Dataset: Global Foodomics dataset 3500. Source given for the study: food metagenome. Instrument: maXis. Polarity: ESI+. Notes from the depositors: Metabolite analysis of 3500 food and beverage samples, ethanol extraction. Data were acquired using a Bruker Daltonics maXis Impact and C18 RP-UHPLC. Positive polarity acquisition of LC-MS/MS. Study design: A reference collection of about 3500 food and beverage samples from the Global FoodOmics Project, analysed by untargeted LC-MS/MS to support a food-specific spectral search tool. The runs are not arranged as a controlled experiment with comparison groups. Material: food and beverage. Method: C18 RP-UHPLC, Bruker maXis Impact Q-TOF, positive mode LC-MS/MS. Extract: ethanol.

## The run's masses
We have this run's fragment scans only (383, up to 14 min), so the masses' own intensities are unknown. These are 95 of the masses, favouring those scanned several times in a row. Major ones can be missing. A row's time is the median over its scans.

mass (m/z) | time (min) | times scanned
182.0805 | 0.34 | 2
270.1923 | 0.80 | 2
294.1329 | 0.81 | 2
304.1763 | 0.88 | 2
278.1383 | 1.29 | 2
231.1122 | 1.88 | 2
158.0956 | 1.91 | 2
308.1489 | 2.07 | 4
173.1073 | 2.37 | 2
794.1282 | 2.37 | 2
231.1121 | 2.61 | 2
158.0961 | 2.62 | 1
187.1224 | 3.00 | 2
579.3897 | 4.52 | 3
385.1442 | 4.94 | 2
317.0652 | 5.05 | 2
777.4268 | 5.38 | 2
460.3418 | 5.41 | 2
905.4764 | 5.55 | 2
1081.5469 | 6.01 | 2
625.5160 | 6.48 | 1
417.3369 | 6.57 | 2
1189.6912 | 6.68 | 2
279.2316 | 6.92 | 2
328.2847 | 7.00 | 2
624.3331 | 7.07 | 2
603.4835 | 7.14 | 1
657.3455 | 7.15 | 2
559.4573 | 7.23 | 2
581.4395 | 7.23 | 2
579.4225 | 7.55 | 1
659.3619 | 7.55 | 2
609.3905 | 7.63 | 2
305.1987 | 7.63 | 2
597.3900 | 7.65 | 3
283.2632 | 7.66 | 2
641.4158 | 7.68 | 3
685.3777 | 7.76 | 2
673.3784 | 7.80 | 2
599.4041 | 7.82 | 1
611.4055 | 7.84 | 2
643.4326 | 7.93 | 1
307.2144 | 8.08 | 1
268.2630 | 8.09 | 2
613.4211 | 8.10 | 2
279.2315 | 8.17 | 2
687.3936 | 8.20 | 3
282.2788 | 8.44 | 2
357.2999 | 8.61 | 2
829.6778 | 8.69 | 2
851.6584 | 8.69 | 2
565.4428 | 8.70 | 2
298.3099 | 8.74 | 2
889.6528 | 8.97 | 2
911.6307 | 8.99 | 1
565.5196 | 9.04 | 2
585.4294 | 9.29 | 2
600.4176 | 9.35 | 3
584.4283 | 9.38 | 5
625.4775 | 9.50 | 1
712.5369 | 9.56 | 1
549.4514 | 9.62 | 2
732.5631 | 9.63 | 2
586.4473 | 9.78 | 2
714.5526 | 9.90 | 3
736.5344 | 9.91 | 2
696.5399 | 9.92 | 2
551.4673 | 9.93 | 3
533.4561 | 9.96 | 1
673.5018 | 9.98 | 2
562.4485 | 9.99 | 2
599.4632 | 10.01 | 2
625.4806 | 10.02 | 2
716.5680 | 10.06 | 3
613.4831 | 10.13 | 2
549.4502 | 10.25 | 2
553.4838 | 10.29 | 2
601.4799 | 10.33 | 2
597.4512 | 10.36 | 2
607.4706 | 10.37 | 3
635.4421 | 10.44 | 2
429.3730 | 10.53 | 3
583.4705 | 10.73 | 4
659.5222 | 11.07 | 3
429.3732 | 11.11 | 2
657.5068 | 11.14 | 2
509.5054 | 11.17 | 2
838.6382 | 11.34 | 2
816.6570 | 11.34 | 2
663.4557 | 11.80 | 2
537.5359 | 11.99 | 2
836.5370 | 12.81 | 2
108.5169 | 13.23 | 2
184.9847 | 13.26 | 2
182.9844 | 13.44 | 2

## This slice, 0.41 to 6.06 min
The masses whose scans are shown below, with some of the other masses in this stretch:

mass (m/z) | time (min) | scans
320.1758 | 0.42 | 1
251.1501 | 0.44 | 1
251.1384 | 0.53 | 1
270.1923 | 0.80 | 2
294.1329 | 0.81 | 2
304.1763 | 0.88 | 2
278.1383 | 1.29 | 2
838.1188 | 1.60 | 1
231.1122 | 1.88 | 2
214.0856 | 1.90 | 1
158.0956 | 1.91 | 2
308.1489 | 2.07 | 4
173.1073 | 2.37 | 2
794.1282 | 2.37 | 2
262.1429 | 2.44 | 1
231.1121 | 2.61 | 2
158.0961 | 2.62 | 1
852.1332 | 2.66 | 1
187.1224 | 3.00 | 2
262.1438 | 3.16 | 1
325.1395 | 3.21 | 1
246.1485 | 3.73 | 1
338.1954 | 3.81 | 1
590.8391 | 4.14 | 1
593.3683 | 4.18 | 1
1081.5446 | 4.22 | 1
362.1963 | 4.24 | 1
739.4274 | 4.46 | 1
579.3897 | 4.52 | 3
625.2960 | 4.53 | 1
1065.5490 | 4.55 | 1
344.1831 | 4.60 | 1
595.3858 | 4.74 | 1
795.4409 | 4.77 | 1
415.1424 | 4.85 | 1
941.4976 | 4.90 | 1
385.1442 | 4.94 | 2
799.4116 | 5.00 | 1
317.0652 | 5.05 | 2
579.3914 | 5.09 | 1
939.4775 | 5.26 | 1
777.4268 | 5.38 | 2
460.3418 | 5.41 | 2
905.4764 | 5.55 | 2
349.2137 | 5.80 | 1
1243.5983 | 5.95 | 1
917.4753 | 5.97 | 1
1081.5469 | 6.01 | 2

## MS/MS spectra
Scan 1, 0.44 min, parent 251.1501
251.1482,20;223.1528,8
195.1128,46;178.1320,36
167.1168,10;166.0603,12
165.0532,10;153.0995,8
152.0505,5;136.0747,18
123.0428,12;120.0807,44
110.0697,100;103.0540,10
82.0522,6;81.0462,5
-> C12H19N4O2+; most likely C12H18N4O2 as [M+H]+. No structure assigned.
Possible structures (probability): 48% Cyclo(histidyl-leucyl), CC(C)CC1NC(=O)C(Cc2cnc[nH]2)NC1=O as [M+H]+; 3% Histidinyl-Leucine, CC(C)CC(NC(=O)C(N)Cc1c[nH]cn1)C(=O)O as [M+H-H2O]+; 49% none of these
Peak formulas, by exact mass: 103.0540: C8H7+; 120.0807: C8H10N+; 123.0428: C7H7O2+; 136.0747: C8H10NO+; 166.0603: C7H8N3O2+ loss of C5H11N; 167.1168: C9H15N2O+ loss of C3H4N2O; 195.1128: C10H15N2O2+ loss of C2H4N2; 251.1482: C12H19N4O2+ precursor

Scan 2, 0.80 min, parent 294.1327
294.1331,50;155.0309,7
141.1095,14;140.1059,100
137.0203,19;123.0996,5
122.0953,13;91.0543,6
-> C15H20NO5+; most likely C15H19NO5 as [M+H]+. No structure assigned.
Possible structures for C15H19NO5 [M+H]+ (probability): 13% CN1C2CC(OC(=O)c3ccc(O)c(O)c3)CC1C(O)C2 (in silico); 87% none of these
Peak formulas, by exact mass: 91.0543: C7H7+; 122.0953: C8H12N+; 140.1059: C8H14NO+; 294.1331: C15H20NO5+ precursor

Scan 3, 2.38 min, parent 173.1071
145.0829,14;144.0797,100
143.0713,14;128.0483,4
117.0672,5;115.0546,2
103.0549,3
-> Ion formula probably C11H13N2+. The call may need more than this one scan.
Peak formulas, by exact mass: 144.0797: C10H10N+ loss of CH3N

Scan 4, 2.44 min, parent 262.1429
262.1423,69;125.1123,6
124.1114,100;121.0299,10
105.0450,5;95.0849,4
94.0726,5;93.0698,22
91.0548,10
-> [M+H]+ of C15H19NO3; a weak lead is Cochlearine, CN1C2CCC1CC(OC(=O)c1cccc(O)c1)C2 or something close to it.
Possible structures for C15H19NO3 [M+H]+ (probability): 39% Cochlearine, CN1C2CCC1CC(OC(=O)c1cccc(O)c1)C2; 30% O-(4-Hydroxybenzoyl)tropine, CN1C2CCC1CC(OC(=O)c1ccc(O)cc1)C2; 31% none of these
Peak formulas, by exact mass: 91.0548: C7H7+; 93.0698: C7H9+; 95.0849: C7H11+; 124.1114: C8H14N+; 262.1423: C15H20NO3+ precursor

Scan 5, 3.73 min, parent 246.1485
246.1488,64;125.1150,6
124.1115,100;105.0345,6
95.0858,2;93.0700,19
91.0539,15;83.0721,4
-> Tentatively 3beta-Benzoyloxytropane, CN1C2CCC1CC(OC(=O)c1ccccc1)C2 (C15H19NO2, [M+H]+). Likely class: Benzene and substituted derivatives.
Possible structures for C15H19NO2 [M+H]+ (probability): 65% 3beta-Benzoyloxytropane, CN1C2CCC1CC(OC(=O)c1ccccc1)C2; 35% none of these
Peak formulas, by exact mass: 91.0539: C7H7+; 93.0700: C7H9+; 124.1115: C8H14N+; 246.1488: C15H20NO2+ precursor

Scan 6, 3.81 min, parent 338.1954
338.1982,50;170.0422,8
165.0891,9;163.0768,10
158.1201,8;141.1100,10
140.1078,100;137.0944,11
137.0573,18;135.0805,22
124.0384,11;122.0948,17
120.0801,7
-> Composition C18H28NO5+; not identified further.

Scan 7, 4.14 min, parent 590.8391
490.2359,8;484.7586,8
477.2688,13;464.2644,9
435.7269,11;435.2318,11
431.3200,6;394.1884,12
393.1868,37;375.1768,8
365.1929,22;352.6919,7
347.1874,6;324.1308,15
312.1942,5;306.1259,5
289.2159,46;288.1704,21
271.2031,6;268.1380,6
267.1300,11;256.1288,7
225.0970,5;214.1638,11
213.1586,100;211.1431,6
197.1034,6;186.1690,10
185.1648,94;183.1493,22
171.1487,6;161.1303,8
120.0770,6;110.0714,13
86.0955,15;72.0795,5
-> By mass alone: 171.1487 C9H19N2O+, 86.0955 C5H12N+. Often a marker: 86.0955 (leucine or isoleucine immonium); isomers are possible.

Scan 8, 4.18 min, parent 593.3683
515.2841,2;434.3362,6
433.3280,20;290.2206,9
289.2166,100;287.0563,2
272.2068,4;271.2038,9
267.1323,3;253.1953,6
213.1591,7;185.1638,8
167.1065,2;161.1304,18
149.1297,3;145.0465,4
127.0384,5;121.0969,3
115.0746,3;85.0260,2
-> Ion formula probably C33H53O9+. Another ion of the same compound would help confirm this.

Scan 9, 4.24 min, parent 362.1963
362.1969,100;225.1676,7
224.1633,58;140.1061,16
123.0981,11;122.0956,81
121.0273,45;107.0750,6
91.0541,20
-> Tentative formulas, best first: C20H28NO5+ 0.85. Under C20H28NO5+: fragments: 224.1633 C13H22NO2+, 121.0273 C7H5O2+, 91.0541 C7H7+.

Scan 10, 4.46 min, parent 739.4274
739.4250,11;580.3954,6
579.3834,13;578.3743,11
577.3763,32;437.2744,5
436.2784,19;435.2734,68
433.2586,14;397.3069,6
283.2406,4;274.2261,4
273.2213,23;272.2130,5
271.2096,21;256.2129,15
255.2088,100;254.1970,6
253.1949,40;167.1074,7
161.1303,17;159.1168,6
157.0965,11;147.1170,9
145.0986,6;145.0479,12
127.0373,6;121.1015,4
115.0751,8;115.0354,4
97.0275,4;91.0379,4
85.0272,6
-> Ion formula probably C39H63O13+. Likely class: Steroids and steroid derivatives.
Peak formulas, by exact mass: 85.0272: C4H5O2+; 91.0379: C3H7O3+; 97.0275: C5H5O2+; 115.0751: C6H11O2+; 121.1015: C9H13+; 145.0479: C6H9O4+; 147.1170: C11H15+; 159.1168: C12H15+; 253.1949: C19H25+; 255.2088: C19H27+; 273.2213: C19H29O+; 283.2406: C21H31+; 397.3069: C27H41O2+; 433.2586: C25H37O6+; 435.2734: C25H39O6+; 437.2744: C21H41O9+; 739.4250: C39H63O13+ precursor

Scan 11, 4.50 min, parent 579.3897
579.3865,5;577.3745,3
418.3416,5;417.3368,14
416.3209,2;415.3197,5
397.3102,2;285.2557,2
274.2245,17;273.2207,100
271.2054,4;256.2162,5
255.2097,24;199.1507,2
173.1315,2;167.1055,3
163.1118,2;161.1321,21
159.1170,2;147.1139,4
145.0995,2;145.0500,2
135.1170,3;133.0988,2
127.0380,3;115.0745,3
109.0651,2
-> [M+H]+ of C33H54O8; probably Timosaponin a1, CC1CCC2(OC1)OC1CC3C4CCC5CC(OC6OC(CO)C(O)C(O)C6O)CCC5(C)C4CCC3(C)C1C2C or a near isomer.
Possible structures (probability): 20% Timosaponin a1, CC1CCC2(OC1)OC1CC3C4CCC5CC(OC6OC(CO)C(O)C(O)C6O)CCC5(C)C4CCC3(C)C1C2C as [M+H]+; 7% Asparagoside B, CC(CCC1(O)OC2CC3C4CCC5CC(O)CCC5(C)C4CCC3(C)C2C1C)COC1OC(CO)C(O)C(O)C1O as [M+H-H2O]+; 73% none of these
Peak formulas, by exact mass: 161.1321: C12H17+; 255.2097: C19H27+; 271.2054: C19H27O+; 273.2207: C19H29O+; 415.3197: C27H43O3+; 579.3865: C33H55O8+ precursor

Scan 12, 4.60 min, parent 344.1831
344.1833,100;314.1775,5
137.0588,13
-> C18H27NNaO4+; most likely C18H27NO4 as [M+Na]+. No structure assigned. Another ion of the same compound would help confirm this.
Peak formulas, by exact mass: 137.0588: C8H9O2+; 344.1833: C18H27NNaO4+ precursor

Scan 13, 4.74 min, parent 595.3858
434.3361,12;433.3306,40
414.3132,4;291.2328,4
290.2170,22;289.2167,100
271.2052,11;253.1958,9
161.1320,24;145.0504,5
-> Losses from the precursor: C6H10O5 to 433.3306. By mass alone: 161.1320 C12H17+.

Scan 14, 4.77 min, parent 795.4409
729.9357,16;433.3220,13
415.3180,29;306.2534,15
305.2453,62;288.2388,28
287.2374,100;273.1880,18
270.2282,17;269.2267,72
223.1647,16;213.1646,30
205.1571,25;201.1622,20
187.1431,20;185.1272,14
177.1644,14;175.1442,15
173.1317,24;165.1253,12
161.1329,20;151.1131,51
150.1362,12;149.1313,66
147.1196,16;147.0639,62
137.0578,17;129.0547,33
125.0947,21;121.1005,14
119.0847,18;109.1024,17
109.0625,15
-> By mass alone: 173.1317 C13H17+, 149.1313 C11H17+, 129.0547 C6H9O3+, 121.1005 C9H13+, 119.0847 C9H11+.

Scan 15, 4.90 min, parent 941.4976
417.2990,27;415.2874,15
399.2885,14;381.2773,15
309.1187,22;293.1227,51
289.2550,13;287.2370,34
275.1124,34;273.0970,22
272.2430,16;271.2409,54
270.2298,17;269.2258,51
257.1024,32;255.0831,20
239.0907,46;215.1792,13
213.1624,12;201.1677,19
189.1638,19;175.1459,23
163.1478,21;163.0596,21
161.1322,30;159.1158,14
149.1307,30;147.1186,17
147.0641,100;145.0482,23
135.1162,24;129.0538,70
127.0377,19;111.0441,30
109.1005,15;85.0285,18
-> By mass alone: 163.1478 C12H19+, 161.1322 C12H17+, 159.1158 C12H15+, 135.1162 C10H15+, 111.0441 C6H7O2+, 109.1005 C8H13+, 85.0285 C4H5O2+.

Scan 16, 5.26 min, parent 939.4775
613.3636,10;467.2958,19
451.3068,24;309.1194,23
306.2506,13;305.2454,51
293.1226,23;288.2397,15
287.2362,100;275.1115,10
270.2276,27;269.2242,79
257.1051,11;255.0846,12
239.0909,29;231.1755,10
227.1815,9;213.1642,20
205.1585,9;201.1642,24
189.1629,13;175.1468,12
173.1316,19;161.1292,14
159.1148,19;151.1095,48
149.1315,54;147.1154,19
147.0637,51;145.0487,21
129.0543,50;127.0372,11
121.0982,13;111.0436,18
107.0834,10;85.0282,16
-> By mass alone: 173.1316 C13H17+, 149.1315 C11H17+, 147.1154 C11H15+, 129.0543 C6H9O3+, 111.0436 C6H7O2+, 85.0282 C4H5O2+.

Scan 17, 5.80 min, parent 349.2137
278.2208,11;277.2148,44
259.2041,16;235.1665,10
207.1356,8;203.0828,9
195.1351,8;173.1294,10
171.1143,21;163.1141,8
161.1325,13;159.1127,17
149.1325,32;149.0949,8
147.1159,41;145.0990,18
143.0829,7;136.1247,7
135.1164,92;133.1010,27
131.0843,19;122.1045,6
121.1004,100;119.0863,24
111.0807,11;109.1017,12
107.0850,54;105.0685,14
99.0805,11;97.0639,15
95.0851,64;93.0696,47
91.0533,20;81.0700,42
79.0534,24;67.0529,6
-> By mass alone: 161.1325 C12H17+, 149.1325 C11H17+, 147.1159 C11H15+, 135.1164 C10H15+, 133.1010 C10H13+, 131.0843 C10H11+, 121.1004 C9H13+, 111.0807 C7H11O+, 107.0850 C8H11+, 99.0805 C6H11O+, 95.0851 C7H11+, 93.0696 C7H9+, 91.0533 C7H7+, 81.0700 C6H9+, 79.0534 C6H7+. Often a marker: 91.0533 (benzyl or tropylium); isomers are possible.

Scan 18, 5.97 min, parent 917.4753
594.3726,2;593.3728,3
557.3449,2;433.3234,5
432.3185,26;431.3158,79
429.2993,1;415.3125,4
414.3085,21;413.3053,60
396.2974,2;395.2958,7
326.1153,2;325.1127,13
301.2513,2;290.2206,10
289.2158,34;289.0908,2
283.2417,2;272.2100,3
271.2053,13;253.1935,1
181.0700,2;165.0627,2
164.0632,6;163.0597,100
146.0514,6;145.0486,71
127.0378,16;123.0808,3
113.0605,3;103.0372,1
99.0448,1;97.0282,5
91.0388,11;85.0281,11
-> Ion formula probably C45H73O19+.
Peak formulas, by exact mass: 85.0281: C4H5O2+; 91.0388: C3H7O3+; 97.0282: C5H5O2+; 127.0378: C6H7O3+; 145.0486: C6H9O4+; 163.0597: C6H11O5+; 271.2053: C19H27O+; 289.2158: C19H29O2+; 325.1127: C12H21O10+; 413.3053: C27H41O3+; 431.3158: C27H43O4+

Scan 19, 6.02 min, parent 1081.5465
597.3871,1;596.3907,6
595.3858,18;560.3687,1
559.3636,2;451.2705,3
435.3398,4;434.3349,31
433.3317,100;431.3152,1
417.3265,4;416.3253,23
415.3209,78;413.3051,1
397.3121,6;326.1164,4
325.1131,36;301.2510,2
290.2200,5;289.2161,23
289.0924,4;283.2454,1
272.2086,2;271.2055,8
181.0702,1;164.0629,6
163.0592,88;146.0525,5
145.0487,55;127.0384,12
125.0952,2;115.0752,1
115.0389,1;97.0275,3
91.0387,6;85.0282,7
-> Composition C51H85O24+; not identified further. Likely class: Steroids and steroid derivatives.
Peak formulas, by exact mass: 85.0282: C4H5O2+; 91.0387: C3H7O3+; 127.0384: C6H7O3+; 145.0487: C6H9O4+; 163.0592: C6H11O5+; 271.2055: C19H27O+; 289.2161: C19H29O2+; 325.1131: C12H21O10+; 415.3209: C27H43O3+

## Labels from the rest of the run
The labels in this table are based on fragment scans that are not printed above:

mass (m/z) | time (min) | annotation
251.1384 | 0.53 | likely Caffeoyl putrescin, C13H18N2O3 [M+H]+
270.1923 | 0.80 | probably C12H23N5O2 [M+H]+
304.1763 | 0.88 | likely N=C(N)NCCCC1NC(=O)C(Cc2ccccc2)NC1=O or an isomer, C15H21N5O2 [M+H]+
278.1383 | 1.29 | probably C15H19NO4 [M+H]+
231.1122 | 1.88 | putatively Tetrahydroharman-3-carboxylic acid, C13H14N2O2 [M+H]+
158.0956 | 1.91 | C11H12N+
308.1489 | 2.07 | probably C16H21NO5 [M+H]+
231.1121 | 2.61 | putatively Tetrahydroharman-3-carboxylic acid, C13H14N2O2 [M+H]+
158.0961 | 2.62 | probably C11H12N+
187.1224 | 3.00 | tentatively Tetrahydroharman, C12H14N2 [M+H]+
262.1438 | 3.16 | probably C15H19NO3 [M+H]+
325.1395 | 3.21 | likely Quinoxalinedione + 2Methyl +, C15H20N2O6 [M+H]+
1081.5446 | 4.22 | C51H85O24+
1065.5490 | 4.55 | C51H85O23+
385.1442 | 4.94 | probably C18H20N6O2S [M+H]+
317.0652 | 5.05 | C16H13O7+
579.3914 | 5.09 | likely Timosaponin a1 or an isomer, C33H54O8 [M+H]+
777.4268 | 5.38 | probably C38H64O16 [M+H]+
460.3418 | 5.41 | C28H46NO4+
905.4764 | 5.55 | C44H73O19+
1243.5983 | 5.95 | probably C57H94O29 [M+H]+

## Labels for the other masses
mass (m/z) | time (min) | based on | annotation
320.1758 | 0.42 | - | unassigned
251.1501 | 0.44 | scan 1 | probably C12H18N4O2 [M+H]+
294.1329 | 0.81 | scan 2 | probably C15H19NO5 [M+H]+
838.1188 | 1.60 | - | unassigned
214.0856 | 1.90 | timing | probably [M+H-NH3]+ of the molecule that gives 231.1122 (putatively Tetrahydroharman-3-carboxylic acid)
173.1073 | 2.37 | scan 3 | tentatively C11H13N2+
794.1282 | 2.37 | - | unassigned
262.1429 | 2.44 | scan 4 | tentatively Cochlearine or an isomer, C15H19NO3 [M+H]+
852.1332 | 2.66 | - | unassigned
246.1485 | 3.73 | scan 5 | tentatively 3beta-Benzoyloxytropane, C15H19NO2 [M+H]+
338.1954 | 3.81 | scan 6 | probably C18H28NO5+
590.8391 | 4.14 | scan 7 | unassigned
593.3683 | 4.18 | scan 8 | tentatively C33H53O9+
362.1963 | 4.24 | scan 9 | unassigned
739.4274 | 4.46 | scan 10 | tentatively C39H63O13+
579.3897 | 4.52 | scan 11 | likely Timosaponin a1 or an isomer, C33H54O8 [M+H]+
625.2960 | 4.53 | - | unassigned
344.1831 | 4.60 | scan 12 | probably C18H27NO4 [M+Na]+
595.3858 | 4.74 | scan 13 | unassigned
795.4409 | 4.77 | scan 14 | unassigned
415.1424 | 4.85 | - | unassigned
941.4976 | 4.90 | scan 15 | unassigned
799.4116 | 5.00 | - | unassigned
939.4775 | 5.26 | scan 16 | unassigned
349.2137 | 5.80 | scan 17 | unassigned
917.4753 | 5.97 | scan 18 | tentatively C45H73O19+
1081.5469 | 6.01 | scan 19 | C51H85O24+

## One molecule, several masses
- At 1.88 min, 2 masses probably come from one molecule, putatively Tetrahydroharman-3-carboxylic acid (C13H14N2O2): 231.1122 [M+H]+ and 214.0856 [M+H-NH3]+.